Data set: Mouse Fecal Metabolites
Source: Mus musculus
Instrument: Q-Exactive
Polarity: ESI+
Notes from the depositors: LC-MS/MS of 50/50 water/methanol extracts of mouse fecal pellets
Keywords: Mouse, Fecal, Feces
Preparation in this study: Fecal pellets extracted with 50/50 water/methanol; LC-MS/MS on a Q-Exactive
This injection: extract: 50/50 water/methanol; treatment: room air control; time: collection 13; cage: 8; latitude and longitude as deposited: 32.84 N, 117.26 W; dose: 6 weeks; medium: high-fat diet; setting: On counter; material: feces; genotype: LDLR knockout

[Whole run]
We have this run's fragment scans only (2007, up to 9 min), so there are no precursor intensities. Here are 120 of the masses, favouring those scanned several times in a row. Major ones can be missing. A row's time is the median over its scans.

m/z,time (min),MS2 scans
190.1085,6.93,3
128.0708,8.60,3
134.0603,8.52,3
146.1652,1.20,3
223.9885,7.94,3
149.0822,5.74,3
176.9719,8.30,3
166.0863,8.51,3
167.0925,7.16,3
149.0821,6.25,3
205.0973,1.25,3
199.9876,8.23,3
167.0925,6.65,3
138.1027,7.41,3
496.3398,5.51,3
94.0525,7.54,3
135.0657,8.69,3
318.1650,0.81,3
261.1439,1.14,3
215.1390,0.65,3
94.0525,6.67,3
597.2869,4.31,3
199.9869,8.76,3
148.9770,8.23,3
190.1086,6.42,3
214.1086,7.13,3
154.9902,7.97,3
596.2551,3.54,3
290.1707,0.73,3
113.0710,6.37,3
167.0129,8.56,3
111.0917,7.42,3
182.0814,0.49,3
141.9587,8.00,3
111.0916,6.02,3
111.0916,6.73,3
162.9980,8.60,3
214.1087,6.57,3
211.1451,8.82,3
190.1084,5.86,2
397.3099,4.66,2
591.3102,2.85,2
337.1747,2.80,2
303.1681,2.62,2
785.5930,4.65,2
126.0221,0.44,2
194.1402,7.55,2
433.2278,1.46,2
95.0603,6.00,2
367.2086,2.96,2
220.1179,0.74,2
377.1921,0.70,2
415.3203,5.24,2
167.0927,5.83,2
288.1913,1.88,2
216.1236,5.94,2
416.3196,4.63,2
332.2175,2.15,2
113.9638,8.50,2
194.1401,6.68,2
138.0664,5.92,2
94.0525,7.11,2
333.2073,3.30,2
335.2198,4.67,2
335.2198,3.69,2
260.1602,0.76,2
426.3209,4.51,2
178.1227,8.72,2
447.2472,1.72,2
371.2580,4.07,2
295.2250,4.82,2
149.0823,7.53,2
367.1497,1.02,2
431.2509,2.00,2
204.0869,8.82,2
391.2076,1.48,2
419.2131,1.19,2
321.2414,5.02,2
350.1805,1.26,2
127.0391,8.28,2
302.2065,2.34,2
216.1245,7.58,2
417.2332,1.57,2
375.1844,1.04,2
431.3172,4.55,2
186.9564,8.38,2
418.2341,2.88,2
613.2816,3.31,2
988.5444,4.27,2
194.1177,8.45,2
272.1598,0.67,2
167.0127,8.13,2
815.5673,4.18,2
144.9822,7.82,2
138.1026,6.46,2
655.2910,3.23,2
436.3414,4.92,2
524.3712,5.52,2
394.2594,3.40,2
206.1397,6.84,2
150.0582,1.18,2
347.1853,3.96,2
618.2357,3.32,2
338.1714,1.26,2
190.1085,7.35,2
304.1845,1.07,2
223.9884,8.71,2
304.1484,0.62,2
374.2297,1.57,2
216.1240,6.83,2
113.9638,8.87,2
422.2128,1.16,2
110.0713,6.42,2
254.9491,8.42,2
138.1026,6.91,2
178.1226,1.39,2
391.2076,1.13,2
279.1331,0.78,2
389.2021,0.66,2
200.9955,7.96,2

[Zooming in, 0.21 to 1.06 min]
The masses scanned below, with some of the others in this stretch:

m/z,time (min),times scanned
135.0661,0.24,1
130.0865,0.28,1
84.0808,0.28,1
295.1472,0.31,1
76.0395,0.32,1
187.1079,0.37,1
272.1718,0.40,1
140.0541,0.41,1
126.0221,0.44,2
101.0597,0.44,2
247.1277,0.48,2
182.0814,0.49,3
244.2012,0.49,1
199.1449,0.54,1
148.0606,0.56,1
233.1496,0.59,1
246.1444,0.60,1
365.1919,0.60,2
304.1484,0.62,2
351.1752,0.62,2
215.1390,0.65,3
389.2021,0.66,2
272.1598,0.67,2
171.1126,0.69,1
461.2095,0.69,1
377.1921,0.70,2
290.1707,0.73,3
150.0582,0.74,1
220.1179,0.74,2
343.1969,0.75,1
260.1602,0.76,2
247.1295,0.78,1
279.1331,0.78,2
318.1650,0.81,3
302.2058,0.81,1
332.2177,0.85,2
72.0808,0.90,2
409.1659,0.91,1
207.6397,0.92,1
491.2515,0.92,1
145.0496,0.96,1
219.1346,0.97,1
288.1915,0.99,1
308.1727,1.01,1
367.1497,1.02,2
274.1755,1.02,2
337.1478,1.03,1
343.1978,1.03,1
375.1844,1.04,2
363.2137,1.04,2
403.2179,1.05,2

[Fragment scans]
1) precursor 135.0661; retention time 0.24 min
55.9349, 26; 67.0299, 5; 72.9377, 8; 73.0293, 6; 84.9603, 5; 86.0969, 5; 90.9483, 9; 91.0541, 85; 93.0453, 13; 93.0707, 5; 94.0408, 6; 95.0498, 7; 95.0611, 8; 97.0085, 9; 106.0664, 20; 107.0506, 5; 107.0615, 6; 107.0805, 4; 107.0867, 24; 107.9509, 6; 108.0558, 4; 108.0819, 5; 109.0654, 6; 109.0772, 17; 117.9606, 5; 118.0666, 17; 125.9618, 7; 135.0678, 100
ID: Likely formula C6H6N4 ([M+H]+, ion C6H7N4+).

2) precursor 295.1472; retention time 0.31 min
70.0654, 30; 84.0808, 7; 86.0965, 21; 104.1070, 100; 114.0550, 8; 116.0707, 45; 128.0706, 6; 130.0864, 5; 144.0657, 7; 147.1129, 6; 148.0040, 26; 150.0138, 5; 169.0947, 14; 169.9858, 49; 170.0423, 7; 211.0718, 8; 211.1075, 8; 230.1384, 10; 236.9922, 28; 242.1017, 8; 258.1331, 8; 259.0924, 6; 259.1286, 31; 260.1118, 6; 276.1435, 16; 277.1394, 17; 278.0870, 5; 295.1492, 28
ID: Likely formula C11H22N2O7 ([M+H]+, ion C11H23N2O7+).
Peak formulas, by exact mass:
- 70.0654 = C4H8N+
- 84.0808 = C5H10N+
- 86.0965 = C5H12N+
- 104.1070 = C5H14NO+
- 114.0550 = C5H8NO2+
- 116.0707 = C5H10NO2+
- 128.0706 = C6H10NO2+
- 130.0864 = C6H12NO2+
- 144.0657 = C6H10NO3+
- 147.1129 = C6H15N2O2+
- 211.0718 = C9H11N2O4+
- 211.1075 = C10H15N2O3+
- 242.1017 = C11H16NO5+ (loss of 2 H2O + NH3)
- 259.1286 = C11H19N2O5+ (loss of 2 H2O)
- 260.1118 = C11H18NO6+ (loss of H2O + NH3)
- 277.1394 = C11H21N2O6+ (loss of H2O)
- 295.1492 = C11H23N2O7+ precursor
Possible structures for C11H22N2O7 [M+H]+ (probability):
- NCCCC(NCC(=O)C(O)C(O)C(O)CO)C(=O)O (0.12)
- NC(CCCNCC(=O)C(O)C(O)C(O)CO)C(=O)O (in silico) (0.06)
- NC(CCCNCC1(O)OC(CO)C(O)C1O)C(=O)O (in silico) (0.03)
- other (0.79)

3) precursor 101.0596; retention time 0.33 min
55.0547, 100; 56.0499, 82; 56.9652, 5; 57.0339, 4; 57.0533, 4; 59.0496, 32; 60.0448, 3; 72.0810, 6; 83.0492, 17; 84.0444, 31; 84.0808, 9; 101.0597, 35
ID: Likely formula C5H8O2 ([M+H]+, ion C5H9O2+).
Peak formulas, by exact mass:
- 55.0547 = C4H7+ (loss of CH2O2)
- 59.0496 = C3H7O+ (loss of C2H2O)
- 83.0492 = C5H7O+ (loss of H2O)
- 101.0597 = C5H9O2+ precursor
Possible structures for C5H8O2 [M+H]+ (probability):
- 5-valerolactone, O=C1CCCCO1 (0.49)
- 4-pentenoic acid, C=CCCC(=O)O (0.05)
- Gamma-Valerolactone, CC1CCC(=O)O1 (0.05)
- Glutaraldehyde, O=CCCCC=O (0.03)
- other (0.38)

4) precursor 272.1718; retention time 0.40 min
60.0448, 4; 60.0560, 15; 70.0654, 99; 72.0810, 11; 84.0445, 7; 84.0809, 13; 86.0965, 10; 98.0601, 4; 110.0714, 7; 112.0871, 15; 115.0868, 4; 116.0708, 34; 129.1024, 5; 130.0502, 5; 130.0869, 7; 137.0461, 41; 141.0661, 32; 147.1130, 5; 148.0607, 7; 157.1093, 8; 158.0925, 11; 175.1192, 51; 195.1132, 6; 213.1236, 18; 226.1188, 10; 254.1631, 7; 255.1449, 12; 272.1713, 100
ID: Likely formula C11H21N5O3 ([M+H]+, ion C11H22N5O3+). Likely class: Carboxylic acids and derivatives.
Peak formulas, by exact mass:
- 60.0448 = C2H6NO+
- 70.0654 = C4H8N+
- 72.0810 = C4H10N+
- 84.0445 = C4H6NO+
- 84.0809 = C5H10N+
- 86.0965 = C5H12N+
- 98.0601 = C5H8NO+
- 110.0714 = C5H8N3+
- 112.0871 = C5H10N3+
- 115.0868 = C5H11N2O+
- 116.0708 = C5H10NO2+
- 129.1024 = C6H13N2O+
- 130.0502 = C5H8NO3+
- 130.0869 = C6H12NO2+
- 137.0461 = C5H5N4O+
- 141.0661 = C6H9N2O2+
- 147.1130 = C6H15N2O2+
- 148.0607 = C6H6N5+
- 157.1093 = C6H13N4O+
- 158.0925 = C6H12N3O2+
- 175.1192 = C6H15N4O2+ (loss of C5H7NO)
- 195.1132 = C10H15N2O2+ (loss of CH7N3O)
- 213.1236 = C10H17N2O3+ (loss of CH5N3)
- 226.1188 = C10H16N3O3+ (loss of CH6N2)
- 255.1449 = C11H19N4O3+ (loss of NH3)
- 272.1713 = C11H22N5O3+ precursor
Possible structures for C11H21N5O3 [M+H]+ (probability):
- NC(N)=NCCCC(N)C(=O)N1CCCC1C(=O)O (0.26)
- Prolylarginine, N=C(N)NCCCC(NC(=O)C1CCCN1)C(=O)O (0.11)
- other (0.63)

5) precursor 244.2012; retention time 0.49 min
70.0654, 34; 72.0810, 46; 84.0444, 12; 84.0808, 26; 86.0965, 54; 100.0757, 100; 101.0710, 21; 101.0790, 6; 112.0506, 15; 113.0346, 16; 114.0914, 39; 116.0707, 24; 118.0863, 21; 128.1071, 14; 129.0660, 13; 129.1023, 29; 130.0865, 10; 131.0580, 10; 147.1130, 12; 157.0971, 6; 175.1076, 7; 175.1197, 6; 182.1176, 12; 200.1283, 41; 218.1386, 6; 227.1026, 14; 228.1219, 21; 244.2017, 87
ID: The ion is C12H26N3O2+.
Peak formulas, by exact mass:
- 70.0654 = C4H8N+
- 72.0810 = C4H10N+
- 84.0444 = C4H6NO+
- 84.0808 = C5H10N+
- 86.0965 = C5H12N+
- 100.0757 = C5H10NO+
- 101.0710 = C4H9N2O+
- 112.0506 = C4H6N3O+
- 113.0346 = C4H5N2O2+
- 114.0914 = C6H12NO+
- 116.0707 = C5H10NO2+
- 118.0863 = C5H12NO2+
- 128.1071 = C7H14NO+
- 129.0660 = C5H9N2O2+
- 129.1023 = C6H13N2O+
- 130.0865 = C6H12NO2+
- 147.1130 = C6H15N2O2+ (loss of C6H11N)
- 157.0971 = C7H13N2O2+ (loss of C5H13N)
- 244.2017 = C12H26N3O2+ precursor

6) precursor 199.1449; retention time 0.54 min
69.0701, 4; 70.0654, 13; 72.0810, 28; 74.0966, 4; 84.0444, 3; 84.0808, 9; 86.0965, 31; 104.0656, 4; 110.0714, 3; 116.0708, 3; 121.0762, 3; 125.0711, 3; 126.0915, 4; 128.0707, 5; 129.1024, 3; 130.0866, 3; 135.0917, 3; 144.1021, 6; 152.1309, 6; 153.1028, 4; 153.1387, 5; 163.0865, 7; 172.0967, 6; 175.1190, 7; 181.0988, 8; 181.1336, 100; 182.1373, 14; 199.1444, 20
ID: Likely formula C10H18N2O2 ([M+H]+, ion C10H19N2O2+).
Peak formulas, by exact mass:
- 69.0701 = C5H9+
- 70.0654 = C4H8N+
- 72.0810 = C4H10N+
- 84.0808 = C5H10N+
- 86.0965 = C5H12N+
- 128.0707 = C6H10NO2+ (loss of C4H9N)
- 144.1021 = C7H14NO2+ (loss of C3H5N)
- 153.1387 = C9H17N2+ (loss of CH2O2)
- 181.1336 = C10H17N2O+ (loss of H2O)
- 199.1444 = C10H19N2O2+ precursor

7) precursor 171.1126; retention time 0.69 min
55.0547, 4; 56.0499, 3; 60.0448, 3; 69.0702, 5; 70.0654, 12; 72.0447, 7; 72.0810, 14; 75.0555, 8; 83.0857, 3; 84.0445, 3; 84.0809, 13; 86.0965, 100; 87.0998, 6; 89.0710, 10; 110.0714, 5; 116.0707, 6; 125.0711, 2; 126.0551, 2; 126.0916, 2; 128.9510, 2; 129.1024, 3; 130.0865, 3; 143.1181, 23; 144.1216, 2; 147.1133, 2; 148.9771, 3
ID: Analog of Gly-Ile (CCC(C)C(NC(=O)CN)C(=O)O); mass difference -18.0106, -H2O. Ion formula C8H15N2O2+. The formula is firmer than the structure.
Peak formulas, by exact mass:
- 55.0547 = C4H7+
- 56.0499 = C3H6N+
- 60.0448 = C2H6NO+
- 69.0702 = C5H9+
- 70.0654 = C4H8N+
- 72.0810 = C4H10N+ (loss of C4H5NO2)
- 75.0555 = C2H7N2O+ (loss of C6H8O)
- 84.0445 = C4H6NO+ (loss of C4H9NO)
- 84.0809 = C5H10N+ (loss of C3H5NO2)
- 86.0965 = C5H12N+ (loss of C3H3NO2)
- 116.0707 = C5H10NO2+ (loss of C3H5N)
- 126.0551 = C6H8NO2+ (loss of C2H7N)
- 126.0916 = C7H12NO+ (loss of CH3NO)
- 129.1024 = C6H13N2O+ (loss of C2H2O)
- 130.0865 = C6H12NO2+ (loss of C2H3N)
- 143.1181 = C7H15N2O+ (loss of CO)

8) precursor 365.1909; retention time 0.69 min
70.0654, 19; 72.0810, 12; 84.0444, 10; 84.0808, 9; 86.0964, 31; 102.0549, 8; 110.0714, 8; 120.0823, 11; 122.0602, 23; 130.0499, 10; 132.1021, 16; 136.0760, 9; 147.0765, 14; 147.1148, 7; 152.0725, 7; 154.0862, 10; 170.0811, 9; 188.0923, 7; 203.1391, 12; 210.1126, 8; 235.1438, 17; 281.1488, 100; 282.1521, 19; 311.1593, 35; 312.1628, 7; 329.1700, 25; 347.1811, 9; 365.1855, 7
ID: Likely formula C15H28N2O8 ([M+H]+, ion C15H29N2O8+).
Peak formulas, by exact mass:
- 70.0654 = C4H8N+
- 72.0810 = C4H10N+
- 84.0444 = C4H6NO+
- 84.0808 = C5H10N+
- 86.0964 = C5H12N+
- 102.0549 = C4H8NO2+
- 122.0602 = C7H8NO+
- 130.0499 = C5H8NO3+
- 132.1021 = C6H14NO2+
- 136.0760 = C8H10NO+
- 147.0765 = C5H11N2O3+
- 154.0862 = C8H12NO2+
- 170.0811 = C8H12NO3+
- 188.0923 = C8H14NO4+
- 203.1391 = C9H19N2O3+
- 235.1438 = C13H19N2O2+
- 281.1488 = C14H21N2O4+
- 311.1593 = C15H23N2O5+ (loss of 3 H2O)
- 329.1700 = C15H25N2O6+ (loss of 2 H2O)
- 347.1811 = C15H27N2O7+ (loss of H2O)

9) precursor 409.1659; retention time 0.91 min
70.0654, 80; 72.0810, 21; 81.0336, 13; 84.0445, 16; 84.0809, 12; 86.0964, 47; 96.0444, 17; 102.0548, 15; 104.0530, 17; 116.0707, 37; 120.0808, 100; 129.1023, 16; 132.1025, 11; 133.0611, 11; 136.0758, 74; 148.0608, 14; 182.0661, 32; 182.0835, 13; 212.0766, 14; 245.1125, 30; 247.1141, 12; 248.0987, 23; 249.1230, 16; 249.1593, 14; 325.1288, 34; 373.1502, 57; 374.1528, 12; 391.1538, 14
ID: Precursor loses H2O to 391.1538, C6H10O5 to 247.1141. Low-mass fragments fit 132.1025 C6H14NO2+, 120.0808 C8H10N+, 116.0707 C5H10NO2+, 102.0548 C4H8NO2+, 86.0964 C5H12N+, 84.0809 C5H10N+, 84.0445 C4H6NO+, 72.0810 C4H10N+, 70.0654 C4H8N+. Formula candidates: C16H29N2O8S+ 0.08.

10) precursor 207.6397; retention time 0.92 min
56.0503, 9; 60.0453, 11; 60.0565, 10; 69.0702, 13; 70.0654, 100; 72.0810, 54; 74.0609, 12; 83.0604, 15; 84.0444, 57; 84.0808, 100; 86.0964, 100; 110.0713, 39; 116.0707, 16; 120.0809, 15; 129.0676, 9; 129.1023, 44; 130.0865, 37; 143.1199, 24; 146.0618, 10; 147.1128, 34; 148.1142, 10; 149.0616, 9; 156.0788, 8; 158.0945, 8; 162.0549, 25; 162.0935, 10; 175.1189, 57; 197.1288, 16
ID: Unassigned.

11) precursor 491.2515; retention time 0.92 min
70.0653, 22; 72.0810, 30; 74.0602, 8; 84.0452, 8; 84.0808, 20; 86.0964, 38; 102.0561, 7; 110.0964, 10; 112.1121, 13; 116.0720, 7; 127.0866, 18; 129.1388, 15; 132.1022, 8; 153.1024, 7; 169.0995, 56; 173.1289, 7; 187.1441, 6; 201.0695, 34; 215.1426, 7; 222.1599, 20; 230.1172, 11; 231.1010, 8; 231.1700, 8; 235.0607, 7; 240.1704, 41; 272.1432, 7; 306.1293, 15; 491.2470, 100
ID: Low-mass fragments fit 129.1388 C7H17N2+, 112.1121 C7H14N+, 110.0964 C7H12N+, 102.0561 C4H8NO2+, 86.0964 C5H12N+, 84.0808 C5H10N+, 84.0452 C4H6NO+, 74.0602 C3H8NO+, 72.0810 C4H10N+, 70.0653 C4H8N+.

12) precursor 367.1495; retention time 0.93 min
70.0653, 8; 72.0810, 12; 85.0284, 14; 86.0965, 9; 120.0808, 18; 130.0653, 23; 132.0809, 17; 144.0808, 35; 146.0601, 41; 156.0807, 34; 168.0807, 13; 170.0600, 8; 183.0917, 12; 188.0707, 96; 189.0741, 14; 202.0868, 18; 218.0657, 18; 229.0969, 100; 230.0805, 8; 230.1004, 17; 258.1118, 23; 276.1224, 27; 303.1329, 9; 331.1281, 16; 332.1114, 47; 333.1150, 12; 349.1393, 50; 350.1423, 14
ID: [M+H]+ of C17H22N2O7; probably 1-beta-D-Glucopyranosyl-L-tryptophan, NC(Cc1cn(C2OC(CO)C(O)C(O)C2O)c2ccccc12)C(=O)O or a near isomer.
Peak formulas, by exact mass:
- 70.0653 = C4H8N+
- 72.0810 = C4H10N+
- 85.0284 = C4H5O2+
- 86.0965 = C5H12N+
- 120.0808 = C8H10N+
- 130.0653 = C9H8N+
- 132.0809 = C9H10N+
- 144.0808 = C10H10N+
- 146.0601 = C9H8NO+
- 156.0807 = C11H10N+
- 168.0807 = C12H10N+
- 170.0600 = C11H8NO+
- 183.0917 = C12H11N2+
- 188.0707 = C11H10NO2+
- 202.0868 = C12H12NO2+
- 218.0657 = C8H12NO6+
- 229.0969 = C13H13N2O2+
- 230.0805 = C13H12NO3+
- 258.1118 = C15H16NO3+
- 276.1224 = C15H18NO4+ (loss of C2H5NO3)
- 303.1329 = C16H19N2O4+ (loss of CH2O2 + H2O)
- 331.1281 = C17H19N2O5+ (loss of 2 H2O)
- 332.1114 = C17H18NO6+ (loss of H2O + NH3)
- 349.1393 = C17H21N2O6+ (loss of H2O)

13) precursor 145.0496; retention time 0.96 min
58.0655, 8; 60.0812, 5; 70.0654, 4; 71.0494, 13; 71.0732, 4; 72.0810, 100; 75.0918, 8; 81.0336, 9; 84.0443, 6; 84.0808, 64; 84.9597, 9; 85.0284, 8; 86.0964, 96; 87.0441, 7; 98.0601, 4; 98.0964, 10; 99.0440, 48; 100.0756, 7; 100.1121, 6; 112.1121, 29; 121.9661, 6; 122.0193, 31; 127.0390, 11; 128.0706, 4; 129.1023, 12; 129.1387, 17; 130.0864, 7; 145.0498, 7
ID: Precursor loses H2O to 127.0390, CH2O2 to 99.0440, C2H2O3 to 71.0494. Low-mass fragments fit 87.0441 C4H7O2+, 85.0284 C4H5O2+, 84.0443 C4H6NO+.

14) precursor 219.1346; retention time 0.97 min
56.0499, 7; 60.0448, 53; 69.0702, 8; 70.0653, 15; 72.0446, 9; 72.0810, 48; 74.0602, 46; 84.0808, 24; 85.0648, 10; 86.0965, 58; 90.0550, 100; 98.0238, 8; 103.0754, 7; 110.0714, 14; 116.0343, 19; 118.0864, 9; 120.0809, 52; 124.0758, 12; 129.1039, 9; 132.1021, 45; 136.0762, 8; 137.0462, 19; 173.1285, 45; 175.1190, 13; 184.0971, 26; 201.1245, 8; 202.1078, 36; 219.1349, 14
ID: Likely formula C9H18N2O4 ([M+H]+, ion C9H19N2O4+).
Peak formulas, by exact mass:
- 56.0499 = C3H6N+
- 60.0448 = C2H6NO+
- 69.0702 = C5H9+
- 70.0653 = C4H8N+
- 72.0446 = C3H6NO+
- 72.0810 = C4H10N+
- 74.0602 = C3H8NO+
- 84.0808 = C5H10N+
- 85.0648 = C5H9O+
- 86.0965 = C5H12N+
- 90.0550 = C3H8NO2+
- 98.0238 = C4H4NO2+
- 103.0754 = C5H11O2+
- 116.0343 = C4H6NO3+
- 118.0864 = C5H12NO2+
- 120.0809 = C8H10N+
- 124.0758 = C7H10NO+
- 132.1021 = C6H14NO2+ (loss of C3H5NO2)
- 136.0762 = C8H10NO+
- 137.0462 = C7H7NO2+•
- 173.1285 = C8H17N2O2+ (loss of CH2O2)
- 184.0971 = C9H14NO3+ (loss of H2O + NH3)
- 201.1245 = C9H17N2O3+ (loss of H2O)
- 202.1078 = C9H16NO4+ (loss of NH3)
- 219.1349 = C9H19N2O4+ precursor

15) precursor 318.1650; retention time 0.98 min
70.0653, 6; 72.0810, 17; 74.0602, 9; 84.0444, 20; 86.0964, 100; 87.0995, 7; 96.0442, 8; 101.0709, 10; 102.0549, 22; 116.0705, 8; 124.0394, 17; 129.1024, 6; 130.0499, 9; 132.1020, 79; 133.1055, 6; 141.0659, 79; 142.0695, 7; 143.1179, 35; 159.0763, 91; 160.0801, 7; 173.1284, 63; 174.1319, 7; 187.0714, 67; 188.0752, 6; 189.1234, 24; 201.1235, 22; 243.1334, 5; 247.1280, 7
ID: Likely formula C13H23N3O6 ([M+H]+, ion C13H24N3O6+).
Peak formulas, by exact mass:
- 70.0653 = C4H8N+
- 72.0810 = C4H10N+
- 74.0602 = C3H8NO+
- 84.0444 = C4H6NO+
- 86.0964 = C5H12N+
- 96.0442 = C5H6NO+
- 101.0709 = C4H9N2O+
- 102.0549 = C4H8NO2+
- 116.0705 = C5H10NO2+
- 124.0394 = C6H6NO2+
- 129.1024 = C6H13N2O+
- 130.0499 = C5H8NO3+
- 132.1020 = C6H14NO2+
- 141.0659 = C6H9N2O2+
- 143.1179 = C7H15N2O+
- 159.0763 = C6H11N2O3+
- 173.1284 = C8H17N2O2+
- 187.0714 = C7H11N2O4+
- 189.1234 = C8H17N2O3+
- 201.1235 = C9H17N2O3+
- 243.1334 = C11H19N2O4+ (loss of C2H5NO2)
- 247.1280 = C10H19N2O5+ (loss of C3H5NO)

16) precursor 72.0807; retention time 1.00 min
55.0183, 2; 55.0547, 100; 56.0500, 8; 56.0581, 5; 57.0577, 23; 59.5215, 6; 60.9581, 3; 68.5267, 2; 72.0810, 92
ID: Ion formula probably C4H10N+.
Peak formulas, by exact mass:
- 55.0547 = C4H7+ (loss of NH3)
- 56.0500 = C3H6N+ (loss of CH4)
- 72.0810 = C4H10N+ precursor

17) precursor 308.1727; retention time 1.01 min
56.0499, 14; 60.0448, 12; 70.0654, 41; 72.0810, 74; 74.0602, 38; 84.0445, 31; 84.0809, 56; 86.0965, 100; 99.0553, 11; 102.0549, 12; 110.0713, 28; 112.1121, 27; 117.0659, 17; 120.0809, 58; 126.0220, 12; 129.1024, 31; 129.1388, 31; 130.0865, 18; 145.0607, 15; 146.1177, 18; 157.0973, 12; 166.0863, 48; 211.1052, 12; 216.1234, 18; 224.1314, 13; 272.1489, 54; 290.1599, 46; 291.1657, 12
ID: Ion formula probably C13H26NO7+.
Peak formulas, by exact mass:
- 56.0499 = C3H6N+
- 60.0448 = C2H6NO+
- 70.0654 = C4H8N+
- 72.0810 = C4H10N+
- 74.0602 = C3H8NO+
- 84.0445 = C4H6NO+
- 84.0809 = C5H10N+
- 86.0965 = C5H12N+
- 102.0549 = C4H8NO2+
- 112.1121 = C7H14N+
- 120.0809 = C8H10N+
- 130.0865 = C6H12NO2+
- 146.1177 = C7H16NO2+
- 166.0863 = C9H12NO2+
- 216.1234 = C10H18NO4+ (loss of C3H8O3)
- 272.1489 = C13H22NO5+ (loss of 2 H2O)
- 290.1599 = C13H24NO6+ (loss of H2O)

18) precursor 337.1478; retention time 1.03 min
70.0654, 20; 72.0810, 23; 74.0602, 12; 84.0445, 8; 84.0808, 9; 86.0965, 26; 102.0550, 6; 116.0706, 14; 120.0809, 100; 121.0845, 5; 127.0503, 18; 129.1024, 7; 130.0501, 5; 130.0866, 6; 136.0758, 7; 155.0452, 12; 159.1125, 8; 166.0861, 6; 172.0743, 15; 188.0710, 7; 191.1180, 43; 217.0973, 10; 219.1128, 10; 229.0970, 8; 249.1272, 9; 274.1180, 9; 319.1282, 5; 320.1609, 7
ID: Likely formula C15H20N4O5 ([M+H]+, ion C15H21N4O5+).
Peak formulas, by exact mass:
- 70.0654 = C4H8N+
- 72.0810 = C4H10N+
- 74.0602 = C3H8NO+
- 84.0445 = C4H6NO+
- 84.0808 = C5H10N+
- 86.0965 = C5H12N+
- 102.0550 = C4H8NO2+
- 116.0706 = C5H10NO2+
- 120.0809 = C8H10N+
- 127.0503 = C5H7N2O2+
- 129.1024 = C6H13N2O+
- 130.0501 = C5H8NO3+
- 130.0866 = C6H12NO2+
- 136.0758 = C8H10NO+
- 155.0452 = C6H7N2O3+
- 159.1125 = C7H15N2O2+
- 166.0861 = C9H12NO2+
- 172.0743 = C9H8N4+•
- 188.0710 = C11H10NO2+
- 191.1180 = C11H15N2O+
- 217.0973 = C12H13N2O2+
- 219.1128 = C12H15N2O2+
- 229.0970 = C13H13N2O2+
- 274.1180 = C14H16N3O3+ (loss of CH5NO2)
Possible structures for C15H20N4O5 [M+H]+ (probability):
- Gly-Asn-Phe, NCC(=O)NC(CC(N)=O)C(=O)NC(Cc1ccccc1)C(=O)O (0.26)
- Asn-Gly-Phe, NC(=O)CC(N)C(=O)NCC(=O)NC(Cc1ccccc1)C(=O)O (0.07)
- other (0.67)

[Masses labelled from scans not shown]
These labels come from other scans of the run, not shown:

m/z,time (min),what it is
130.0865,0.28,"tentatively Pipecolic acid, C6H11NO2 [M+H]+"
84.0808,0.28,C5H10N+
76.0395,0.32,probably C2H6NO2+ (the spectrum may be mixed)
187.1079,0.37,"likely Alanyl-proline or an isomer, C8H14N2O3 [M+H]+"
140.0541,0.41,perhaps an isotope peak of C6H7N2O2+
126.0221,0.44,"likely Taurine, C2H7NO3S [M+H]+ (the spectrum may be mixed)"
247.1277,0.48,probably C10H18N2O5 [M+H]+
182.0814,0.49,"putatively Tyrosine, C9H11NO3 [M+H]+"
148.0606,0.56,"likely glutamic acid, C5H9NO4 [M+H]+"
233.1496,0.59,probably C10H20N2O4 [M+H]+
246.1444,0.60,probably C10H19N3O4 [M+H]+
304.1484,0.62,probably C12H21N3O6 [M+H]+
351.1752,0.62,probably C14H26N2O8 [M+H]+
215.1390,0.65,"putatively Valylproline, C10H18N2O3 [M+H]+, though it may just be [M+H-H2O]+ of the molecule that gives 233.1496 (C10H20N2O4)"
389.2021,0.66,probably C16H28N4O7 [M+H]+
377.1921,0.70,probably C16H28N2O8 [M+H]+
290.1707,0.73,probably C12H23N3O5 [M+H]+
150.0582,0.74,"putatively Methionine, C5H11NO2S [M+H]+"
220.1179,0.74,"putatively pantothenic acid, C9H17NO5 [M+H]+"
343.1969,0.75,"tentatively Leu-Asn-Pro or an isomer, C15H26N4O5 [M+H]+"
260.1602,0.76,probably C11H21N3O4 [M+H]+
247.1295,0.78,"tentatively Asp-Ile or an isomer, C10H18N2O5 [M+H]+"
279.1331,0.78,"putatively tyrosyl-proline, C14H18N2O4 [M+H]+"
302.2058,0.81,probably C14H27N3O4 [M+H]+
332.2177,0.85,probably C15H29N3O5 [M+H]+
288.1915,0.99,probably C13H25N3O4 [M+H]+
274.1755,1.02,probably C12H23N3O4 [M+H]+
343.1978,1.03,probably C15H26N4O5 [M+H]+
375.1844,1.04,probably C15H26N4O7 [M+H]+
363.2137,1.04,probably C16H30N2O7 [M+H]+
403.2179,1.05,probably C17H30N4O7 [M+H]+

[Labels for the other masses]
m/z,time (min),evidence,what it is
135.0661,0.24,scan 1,probably C6H6N4 [M+H]+
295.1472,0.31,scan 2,probably C11H22N2O7 [M+H]+
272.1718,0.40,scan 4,probably C11H21N5O3 [M+H]+
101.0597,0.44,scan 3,probably C5H8O2 [M+H]+
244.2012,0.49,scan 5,C12H26N3O2+
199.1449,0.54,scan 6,probably C10H18N2O2 [M+H]+
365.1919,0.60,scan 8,probably C15H28N2O8 [M+H]+
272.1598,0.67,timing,probably [M+H-H2O]+ of the molecule that gives 290.1707 (C12H23N3O5)
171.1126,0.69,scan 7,C8H15N2O2+
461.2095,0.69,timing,probably [2M+Na]+ of the molecule that gives 220.1179 (putatively pantothenic acid)
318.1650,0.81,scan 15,probably C13H23N3O6 [M+H]+
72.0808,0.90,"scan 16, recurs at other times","tentatively C4H10N+ (perhaps background, or a peak's tail)"
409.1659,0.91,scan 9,not assigned
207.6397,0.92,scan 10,not assigned
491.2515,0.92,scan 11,not assigned
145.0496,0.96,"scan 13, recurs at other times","not assigned (perhaps background, or a peak's tail)"
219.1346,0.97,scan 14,probably C9H18N2O4 [M+H]+
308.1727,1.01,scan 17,tentatively C13H26NO7+
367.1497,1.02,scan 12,"likely 1-beta-D-Glucopyranosyl-L-tryptophan or an isomer, C17H22N2O7 [M+H]+"
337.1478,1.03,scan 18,probably C15H20N4O5 [M+H]+

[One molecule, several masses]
- At 0.73 min, 2 masses probably come from one molecule, C12H23N3O5: 290.1707 [M+H]+ and 272.1598 [M+H-H2O]+.
- At 0.74 min, 2 masses probably come from one molecule, putatively pantothenic acid (C9H17NO5): 220.1179 [M+H]+ and 461.2095 [2M+Na]+.